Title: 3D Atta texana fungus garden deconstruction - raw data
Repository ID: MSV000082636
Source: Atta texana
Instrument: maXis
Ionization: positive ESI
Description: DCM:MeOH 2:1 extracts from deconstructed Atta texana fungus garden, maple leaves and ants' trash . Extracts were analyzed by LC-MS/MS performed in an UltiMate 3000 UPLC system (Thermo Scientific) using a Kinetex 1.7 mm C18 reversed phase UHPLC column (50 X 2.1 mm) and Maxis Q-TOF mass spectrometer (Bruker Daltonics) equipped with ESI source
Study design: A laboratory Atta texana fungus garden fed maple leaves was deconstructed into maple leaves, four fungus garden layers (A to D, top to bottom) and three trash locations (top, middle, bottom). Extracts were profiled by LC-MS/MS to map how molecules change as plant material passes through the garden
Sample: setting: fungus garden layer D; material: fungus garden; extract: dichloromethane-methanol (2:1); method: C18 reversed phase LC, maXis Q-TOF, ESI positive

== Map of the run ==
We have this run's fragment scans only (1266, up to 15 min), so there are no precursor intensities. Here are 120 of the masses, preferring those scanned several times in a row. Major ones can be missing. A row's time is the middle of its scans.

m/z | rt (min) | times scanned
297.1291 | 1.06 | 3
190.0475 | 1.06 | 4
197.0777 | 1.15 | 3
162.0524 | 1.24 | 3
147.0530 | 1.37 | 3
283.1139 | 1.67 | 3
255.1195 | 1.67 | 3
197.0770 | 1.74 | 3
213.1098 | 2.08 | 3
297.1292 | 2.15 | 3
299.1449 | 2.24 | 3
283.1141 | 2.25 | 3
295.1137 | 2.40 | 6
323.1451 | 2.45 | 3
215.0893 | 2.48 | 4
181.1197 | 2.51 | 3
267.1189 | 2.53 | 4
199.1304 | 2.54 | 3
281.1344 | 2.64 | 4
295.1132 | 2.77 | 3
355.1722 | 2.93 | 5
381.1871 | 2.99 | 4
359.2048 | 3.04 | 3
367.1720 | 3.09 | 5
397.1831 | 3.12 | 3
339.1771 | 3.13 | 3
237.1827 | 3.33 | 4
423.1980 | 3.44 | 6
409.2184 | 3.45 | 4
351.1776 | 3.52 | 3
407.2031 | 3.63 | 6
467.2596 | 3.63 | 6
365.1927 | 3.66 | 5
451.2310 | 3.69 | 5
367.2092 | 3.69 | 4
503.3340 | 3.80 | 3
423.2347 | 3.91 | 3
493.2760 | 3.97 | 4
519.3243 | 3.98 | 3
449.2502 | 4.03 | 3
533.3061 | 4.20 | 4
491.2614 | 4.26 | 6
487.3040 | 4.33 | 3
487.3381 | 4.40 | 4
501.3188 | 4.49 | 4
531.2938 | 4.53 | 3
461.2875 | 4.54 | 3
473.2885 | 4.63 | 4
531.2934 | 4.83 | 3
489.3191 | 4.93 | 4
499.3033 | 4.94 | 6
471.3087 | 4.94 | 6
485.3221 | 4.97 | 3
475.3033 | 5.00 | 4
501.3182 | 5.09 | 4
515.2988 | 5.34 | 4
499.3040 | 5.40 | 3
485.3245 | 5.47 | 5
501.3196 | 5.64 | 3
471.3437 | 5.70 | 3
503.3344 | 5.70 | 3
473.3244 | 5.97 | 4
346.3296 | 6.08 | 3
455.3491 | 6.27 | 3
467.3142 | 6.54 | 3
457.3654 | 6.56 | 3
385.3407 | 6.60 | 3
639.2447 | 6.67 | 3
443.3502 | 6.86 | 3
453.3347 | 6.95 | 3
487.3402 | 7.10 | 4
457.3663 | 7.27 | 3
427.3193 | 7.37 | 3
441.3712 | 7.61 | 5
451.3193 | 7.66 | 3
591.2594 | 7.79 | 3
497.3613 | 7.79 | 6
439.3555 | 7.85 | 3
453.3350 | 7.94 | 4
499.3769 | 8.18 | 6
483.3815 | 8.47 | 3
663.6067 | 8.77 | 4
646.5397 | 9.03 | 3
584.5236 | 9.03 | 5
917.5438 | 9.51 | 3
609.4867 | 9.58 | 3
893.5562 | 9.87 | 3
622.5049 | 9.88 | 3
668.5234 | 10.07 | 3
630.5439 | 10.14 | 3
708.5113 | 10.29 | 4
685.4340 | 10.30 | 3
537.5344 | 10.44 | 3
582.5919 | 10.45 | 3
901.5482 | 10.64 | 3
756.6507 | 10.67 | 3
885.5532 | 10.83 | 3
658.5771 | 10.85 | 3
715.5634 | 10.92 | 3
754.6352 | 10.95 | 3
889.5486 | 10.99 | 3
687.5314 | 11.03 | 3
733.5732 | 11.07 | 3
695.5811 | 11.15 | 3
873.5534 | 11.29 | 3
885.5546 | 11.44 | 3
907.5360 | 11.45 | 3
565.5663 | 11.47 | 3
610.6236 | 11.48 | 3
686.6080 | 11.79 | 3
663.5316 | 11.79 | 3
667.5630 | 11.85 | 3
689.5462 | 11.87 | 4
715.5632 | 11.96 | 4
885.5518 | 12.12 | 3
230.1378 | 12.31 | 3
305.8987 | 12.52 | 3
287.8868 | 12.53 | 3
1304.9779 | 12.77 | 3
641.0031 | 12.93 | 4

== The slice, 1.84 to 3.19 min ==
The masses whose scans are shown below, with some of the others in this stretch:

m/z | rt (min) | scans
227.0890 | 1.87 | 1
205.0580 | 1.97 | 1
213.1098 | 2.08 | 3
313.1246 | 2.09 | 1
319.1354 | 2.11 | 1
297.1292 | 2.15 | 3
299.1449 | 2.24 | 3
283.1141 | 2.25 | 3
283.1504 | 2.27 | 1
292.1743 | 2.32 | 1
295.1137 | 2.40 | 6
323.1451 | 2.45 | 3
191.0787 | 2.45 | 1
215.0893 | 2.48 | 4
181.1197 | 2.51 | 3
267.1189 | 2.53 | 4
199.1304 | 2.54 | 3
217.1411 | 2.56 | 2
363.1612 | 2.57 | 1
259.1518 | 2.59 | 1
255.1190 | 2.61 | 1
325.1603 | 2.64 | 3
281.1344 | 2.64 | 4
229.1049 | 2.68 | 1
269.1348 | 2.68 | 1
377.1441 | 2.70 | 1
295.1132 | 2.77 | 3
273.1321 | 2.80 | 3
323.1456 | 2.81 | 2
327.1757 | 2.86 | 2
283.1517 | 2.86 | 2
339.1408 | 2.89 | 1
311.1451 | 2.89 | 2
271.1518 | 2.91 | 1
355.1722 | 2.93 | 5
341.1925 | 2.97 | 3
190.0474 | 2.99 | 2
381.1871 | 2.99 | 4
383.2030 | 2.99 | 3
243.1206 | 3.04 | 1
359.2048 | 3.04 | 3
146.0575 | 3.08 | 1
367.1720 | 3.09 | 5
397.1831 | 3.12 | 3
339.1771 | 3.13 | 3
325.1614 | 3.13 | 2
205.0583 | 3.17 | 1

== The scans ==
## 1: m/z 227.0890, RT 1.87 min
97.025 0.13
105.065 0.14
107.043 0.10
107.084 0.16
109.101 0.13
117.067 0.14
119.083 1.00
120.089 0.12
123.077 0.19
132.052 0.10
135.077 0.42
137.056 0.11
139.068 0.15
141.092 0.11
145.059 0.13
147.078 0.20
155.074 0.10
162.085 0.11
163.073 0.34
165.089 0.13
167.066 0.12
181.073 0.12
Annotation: Tentative composition C9H16NaO5+. Confidence 0.60.
Peaks: 97.025 C3H6NaO2+ (C6H10O3 lost); 109.101 C8H13+ (CH3NaO5 lost); 137.056 C6H10NaO2+ (C3H6O3 lost); 147.078 C8H12NaO+ (CH4O4 lost); 163.073 C8H12NaO2+ (CH2O2 + H2O lost); 165.089 C8H14NaO2+ (CH2O3 lost)

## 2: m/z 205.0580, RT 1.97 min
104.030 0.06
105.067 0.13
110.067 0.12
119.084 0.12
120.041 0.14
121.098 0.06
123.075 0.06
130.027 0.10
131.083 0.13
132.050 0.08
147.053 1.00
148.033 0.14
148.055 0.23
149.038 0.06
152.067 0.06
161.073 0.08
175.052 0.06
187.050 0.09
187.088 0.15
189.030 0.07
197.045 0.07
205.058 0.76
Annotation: Tentative composition C8H10N2NaO3+. Confidence 0.63.
Peaks: 120.041 C5H7NNaO+ (C3H3NO2 lost); 130.027 C6H5NNaO+ (C2H5NO2 lost); 147.053 C6H8N2NaO+ (C2H2O2 lost); 205.058 precursor

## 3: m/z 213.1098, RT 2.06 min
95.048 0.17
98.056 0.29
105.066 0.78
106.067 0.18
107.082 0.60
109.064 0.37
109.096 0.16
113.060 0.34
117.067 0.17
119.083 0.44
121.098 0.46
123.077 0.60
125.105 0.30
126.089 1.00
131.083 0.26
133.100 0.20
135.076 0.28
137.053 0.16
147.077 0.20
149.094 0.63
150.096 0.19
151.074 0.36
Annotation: Losses from the precursor: CH2O2 + H2O to 149.094. By mass alone: 107.082 C3H11N2O2+, 105.066 C3H9N2O2+. No formula scored well. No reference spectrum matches.

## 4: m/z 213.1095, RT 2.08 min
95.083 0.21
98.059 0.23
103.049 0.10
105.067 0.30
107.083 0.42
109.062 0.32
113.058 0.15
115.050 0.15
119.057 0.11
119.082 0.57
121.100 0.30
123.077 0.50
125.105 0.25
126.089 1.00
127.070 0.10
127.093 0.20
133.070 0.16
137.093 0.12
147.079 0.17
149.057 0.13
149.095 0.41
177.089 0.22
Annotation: Losses from the precursor: 2 H2O to 177.089. No formula scored well. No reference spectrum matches.

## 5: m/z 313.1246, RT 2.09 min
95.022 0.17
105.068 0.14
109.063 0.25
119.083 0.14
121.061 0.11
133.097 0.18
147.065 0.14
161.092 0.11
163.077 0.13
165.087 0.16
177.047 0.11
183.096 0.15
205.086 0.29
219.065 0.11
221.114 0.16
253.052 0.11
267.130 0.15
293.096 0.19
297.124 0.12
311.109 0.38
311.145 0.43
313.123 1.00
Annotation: By mass alone: 161.092 C6H13N2O3+. No formula scored well. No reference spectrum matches.

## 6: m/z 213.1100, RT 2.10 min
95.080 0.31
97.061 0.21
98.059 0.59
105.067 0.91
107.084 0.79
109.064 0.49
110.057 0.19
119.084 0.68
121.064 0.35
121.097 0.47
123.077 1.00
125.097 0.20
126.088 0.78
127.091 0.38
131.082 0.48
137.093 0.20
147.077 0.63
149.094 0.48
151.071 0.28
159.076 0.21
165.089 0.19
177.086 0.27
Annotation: Losses from the precursor: CH2O2 + H2O to 149.094. By mass alone: 159.076 C6H11N2O3+. No formula scored well. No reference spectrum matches.

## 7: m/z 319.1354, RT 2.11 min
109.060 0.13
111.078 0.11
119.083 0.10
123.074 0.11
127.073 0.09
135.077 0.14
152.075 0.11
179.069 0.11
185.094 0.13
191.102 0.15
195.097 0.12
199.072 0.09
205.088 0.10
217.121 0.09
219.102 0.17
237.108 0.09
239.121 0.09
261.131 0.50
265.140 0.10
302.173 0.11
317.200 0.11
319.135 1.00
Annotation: No formula scored well. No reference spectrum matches.

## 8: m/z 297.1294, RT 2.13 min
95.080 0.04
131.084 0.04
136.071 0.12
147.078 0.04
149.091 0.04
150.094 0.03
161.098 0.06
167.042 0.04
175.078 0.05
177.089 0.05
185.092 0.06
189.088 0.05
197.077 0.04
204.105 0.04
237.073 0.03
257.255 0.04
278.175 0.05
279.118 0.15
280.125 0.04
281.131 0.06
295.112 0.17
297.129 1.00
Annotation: Losses from the precursor: H2O to 279.118. By mass alone: 149.091 C5H13N2O3+. No formula scored well. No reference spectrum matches.

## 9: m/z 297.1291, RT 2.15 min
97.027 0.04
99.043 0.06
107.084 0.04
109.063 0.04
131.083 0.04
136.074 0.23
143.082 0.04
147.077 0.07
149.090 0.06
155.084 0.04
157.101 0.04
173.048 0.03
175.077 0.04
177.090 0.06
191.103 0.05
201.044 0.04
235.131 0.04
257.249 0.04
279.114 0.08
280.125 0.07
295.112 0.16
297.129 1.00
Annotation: By mass alone: 157.101 C12H13+. No formula scored well. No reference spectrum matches.

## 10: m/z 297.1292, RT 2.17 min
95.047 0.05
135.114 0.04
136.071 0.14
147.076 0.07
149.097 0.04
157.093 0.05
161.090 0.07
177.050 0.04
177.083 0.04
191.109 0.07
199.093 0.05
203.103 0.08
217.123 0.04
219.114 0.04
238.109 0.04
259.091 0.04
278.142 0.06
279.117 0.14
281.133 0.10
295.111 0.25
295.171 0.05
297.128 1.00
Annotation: By mass alone: 147.076 C5H11N2O3+. No formula scored well. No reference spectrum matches.

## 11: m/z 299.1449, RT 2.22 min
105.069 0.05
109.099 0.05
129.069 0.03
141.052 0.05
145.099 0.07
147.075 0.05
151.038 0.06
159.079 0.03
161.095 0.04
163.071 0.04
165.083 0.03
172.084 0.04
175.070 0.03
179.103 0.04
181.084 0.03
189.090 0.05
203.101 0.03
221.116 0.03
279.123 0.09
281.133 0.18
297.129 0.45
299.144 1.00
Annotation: Tentative composition C13H24NaO6+. This scan alone may not settle the call.

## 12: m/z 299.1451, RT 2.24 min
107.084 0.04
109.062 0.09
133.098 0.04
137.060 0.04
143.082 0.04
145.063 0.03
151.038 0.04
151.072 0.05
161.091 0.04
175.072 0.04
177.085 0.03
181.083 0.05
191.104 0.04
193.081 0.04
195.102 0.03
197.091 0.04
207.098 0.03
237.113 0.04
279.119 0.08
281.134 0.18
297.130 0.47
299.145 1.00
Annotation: Tentative composition C13H24NaO6+. This scan alone may not settle the call.

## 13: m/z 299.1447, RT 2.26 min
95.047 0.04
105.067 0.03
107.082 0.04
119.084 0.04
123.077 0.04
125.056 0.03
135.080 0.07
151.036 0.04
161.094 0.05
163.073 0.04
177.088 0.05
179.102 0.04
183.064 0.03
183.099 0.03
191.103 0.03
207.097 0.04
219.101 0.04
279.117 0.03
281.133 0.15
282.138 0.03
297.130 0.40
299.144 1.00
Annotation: Losses from the precursor: H2O to 281.133. Ranked ion formulas (unconfirmed): C10H23N2O8+, score 0.28. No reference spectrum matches.

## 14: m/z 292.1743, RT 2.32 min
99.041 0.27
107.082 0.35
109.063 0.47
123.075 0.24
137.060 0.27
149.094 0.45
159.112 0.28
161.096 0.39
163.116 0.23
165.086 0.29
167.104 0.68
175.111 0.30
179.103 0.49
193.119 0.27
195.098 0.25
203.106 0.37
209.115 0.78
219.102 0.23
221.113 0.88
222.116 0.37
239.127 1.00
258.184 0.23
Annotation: Composition C13H26NO6+; not identified further. Some main peaks are unassigned, so the spectrum may be mixed.

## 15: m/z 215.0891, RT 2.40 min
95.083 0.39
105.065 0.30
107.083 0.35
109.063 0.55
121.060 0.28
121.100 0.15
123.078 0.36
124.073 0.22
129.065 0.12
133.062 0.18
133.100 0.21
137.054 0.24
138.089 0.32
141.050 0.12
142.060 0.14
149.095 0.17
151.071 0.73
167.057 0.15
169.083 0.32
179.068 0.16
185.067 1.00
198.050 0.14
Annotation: Tentative composition C8H16NaO5+. Another ion of the same compound would help confirm this.

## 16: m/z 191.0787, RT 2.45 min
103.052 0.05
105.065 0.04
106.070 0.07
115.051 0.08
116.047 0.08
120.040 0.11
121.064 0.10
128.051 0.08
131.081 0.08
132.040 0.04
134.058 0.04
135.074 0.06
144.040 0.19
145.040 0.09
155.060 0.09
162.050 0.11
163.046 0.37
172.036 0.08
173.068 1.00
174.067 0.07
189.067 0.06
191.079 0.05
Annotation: Tentative composition C8H12N2NaO2+. Confidence 0.61.
Peaks: 116.047 C6H7NNa+ (C2H5NO2 lost); 121.064 C8H9O+ (H3N2NaO lost); 131.081 C5H11N2O2+ (C3HNa lost); 134.058 C6H9NNaO+ (C2H3NO lost); 173.068 C8H10N2NaO+ (H2O lost); 191.079 precursor

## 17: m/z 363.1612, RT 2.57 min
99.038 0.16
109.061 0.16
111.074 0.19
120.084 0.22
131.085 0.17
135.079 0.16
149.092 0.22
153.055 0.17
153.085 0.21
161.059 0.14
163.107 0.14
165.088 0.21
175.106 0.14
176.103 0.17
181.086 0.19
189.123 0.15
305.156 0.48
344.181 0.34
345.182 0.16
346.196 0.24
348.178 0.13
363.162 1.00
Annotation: By mass alone: 163.107 C6H15N2O3+, 153.055 C8H9O3+, 149.092 C5H13N2O3+, 131.085 C10H11+. No formula scored well. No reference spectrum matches.

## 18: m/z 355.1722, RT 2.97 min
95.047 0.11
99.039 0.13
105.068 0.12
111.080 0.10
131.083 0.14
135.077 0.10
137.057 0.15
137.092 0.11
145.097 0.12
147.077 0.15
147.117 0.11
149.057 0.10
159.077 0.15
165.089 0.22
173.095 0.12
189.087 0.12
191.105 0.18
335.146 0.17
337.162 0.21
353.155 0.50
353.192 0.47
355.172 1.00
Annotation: Losses from the precursor: H2O to 337.162. By mass alone: 147.117 C11H15+. No formula scored well. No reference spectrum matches.

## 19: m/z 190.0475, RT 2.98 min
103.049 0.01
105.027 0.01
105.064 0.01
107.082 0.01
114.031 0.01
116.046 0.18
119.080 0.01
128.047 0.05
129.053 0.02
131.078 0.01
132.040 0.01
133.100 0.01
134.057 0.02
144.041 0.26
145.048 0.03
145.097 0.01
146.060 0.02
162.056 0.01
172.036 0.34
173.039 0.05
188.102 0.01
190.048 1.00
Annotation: Tentative composition C8H9NNaO3+. This scan alone may not settle the call. Confidence 0.84.
Peaks: 128.047 C7H7NNa+ (CH2O3 lost); 134.057 C6H9NNaO+ (C2O2 lost); 144.041 C7H7NNaO+ (CH2O2 lost); 172.036 C8H7NNaO2+ (H2O lost); 190.048 precursor
Candidates for C8H9NO3 [M+Na]+, with the chance of each: Glycin, O=C(O)CNc1ccc(O)cc1 (34%); none of these (66%)

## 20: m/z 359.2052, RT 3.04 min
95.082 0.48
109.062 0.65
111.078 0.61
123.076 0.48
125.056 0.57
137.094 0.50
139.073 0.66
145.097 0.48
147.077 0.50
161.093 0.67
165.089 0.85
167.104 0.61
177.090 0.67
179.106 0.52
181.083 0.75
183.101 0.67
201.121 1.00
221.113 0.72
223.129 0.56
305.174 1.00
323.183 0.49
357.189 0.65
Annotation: Tentative composition C18H31O7+. This scan alone may not settle the call. Some main peaks are unassigned, so the spectrum may be mixed.

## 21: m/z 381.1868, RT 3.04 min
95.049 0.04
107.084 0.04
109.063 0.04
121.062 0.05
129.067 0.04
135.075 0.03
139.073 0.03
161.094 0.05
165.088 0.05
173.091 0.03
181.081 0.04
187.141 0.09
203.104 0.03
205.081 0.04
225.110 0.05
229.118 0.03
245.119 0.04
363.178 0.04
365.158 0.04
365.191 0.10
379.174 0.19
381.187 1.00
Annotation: Tentative composition C18H30NaO7+. This scan alone may not settle the call.

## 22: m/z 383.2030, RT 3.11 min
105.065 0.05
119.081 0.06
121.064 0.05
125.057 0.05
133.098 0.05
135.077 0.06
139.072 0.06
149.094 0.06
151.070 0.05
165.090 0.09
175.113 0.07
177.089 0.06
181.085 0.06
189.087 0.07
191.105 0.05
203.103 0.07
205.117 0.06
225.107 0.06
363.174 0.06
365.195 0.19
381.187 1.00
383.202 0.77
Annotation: By mass alone: 119.081 C4H11N2O2+, 105.065 C3H9N2O2+. Ranked ion formulas (unconfirmed): C16H27N6O5+, score 0.18. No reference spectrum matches.

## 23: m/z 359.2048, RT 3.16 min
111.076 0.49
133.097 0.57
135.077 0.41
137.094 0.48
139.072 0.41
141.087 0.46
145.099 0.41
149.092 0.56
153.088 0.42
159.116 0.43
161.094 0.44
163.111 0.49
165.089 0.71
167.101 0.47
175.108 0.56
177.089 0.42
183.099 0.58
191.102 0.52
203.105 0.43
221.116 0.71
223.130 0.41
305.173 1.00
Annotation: Tentative composition C18H31O7+. Another ion of the same compound would help confirm this. Some main peaks are unassigned, so the spectrum may be mixed.

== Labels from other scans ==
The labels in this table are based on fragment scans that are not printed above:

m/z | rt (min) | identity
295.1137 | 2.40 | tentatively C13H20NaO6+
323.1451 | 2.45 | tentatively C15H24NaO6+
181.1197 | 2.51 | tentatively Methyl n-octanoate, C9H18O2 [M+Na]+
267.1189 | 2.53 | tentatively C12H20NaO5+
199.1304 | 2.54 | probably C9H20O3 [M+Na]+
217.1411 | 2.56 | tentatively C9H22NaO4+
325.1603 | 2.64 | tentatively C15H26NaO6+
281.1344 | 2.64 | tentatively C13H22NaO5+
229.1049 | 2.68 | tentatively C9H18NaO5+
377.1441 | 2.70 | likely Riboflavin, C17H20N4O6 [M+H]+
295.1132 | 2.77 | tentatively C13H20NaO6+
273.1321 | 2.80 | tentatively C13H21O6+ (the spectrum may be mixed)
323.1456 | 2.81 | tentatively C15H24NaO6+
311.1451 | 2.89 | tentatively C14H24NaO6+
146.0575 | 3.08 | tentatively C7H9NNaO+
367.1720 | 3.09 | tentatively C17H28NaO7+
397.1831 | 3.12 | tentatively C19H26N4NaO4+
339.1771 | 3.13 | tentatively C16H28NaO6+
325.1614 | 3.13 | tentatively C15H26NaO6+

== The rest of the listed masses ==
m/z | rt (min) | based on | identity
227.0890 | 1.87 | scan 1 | tentatively C9H16NaO5+
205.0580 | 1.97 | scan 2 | tentatively C8H10N2NaO3+
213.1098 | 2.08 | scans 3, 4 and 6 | unknown
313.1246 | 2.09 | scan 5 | unknown
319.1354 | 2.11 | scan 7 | unknown
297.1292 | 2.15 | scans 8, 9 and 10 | unknown
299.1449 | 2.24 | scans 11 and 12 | tentatively C13H24NaO6+
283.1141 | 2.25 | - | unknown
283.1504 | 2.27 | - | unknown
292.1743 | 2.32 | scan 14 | probably C13H26NO6+ (the spectrum may be mixed)
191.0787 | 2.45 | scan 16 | tentatively C8H12N2NaO2+
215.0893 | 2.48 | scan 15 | tentatively C8H16NaO5+
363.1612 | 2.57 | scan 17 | unknown
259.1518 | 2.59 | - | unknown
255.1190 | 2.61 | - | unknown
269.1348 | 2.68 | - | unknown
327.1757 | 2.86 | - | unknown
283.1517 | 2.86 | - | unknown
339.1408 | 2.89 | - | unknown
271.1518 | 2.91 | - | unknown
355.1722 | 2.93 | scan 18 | unknown
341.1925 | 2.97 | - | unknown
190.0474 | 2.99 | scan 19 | tentatively C8H9NNaO3+
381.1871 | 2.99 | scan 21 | tentatively C18H30NaO7+
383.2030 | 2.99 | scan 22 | unknown
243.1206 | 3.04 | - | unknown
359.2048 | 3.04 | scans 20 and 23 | tentatively C18H31O7+ (the spectrum may be mixed)
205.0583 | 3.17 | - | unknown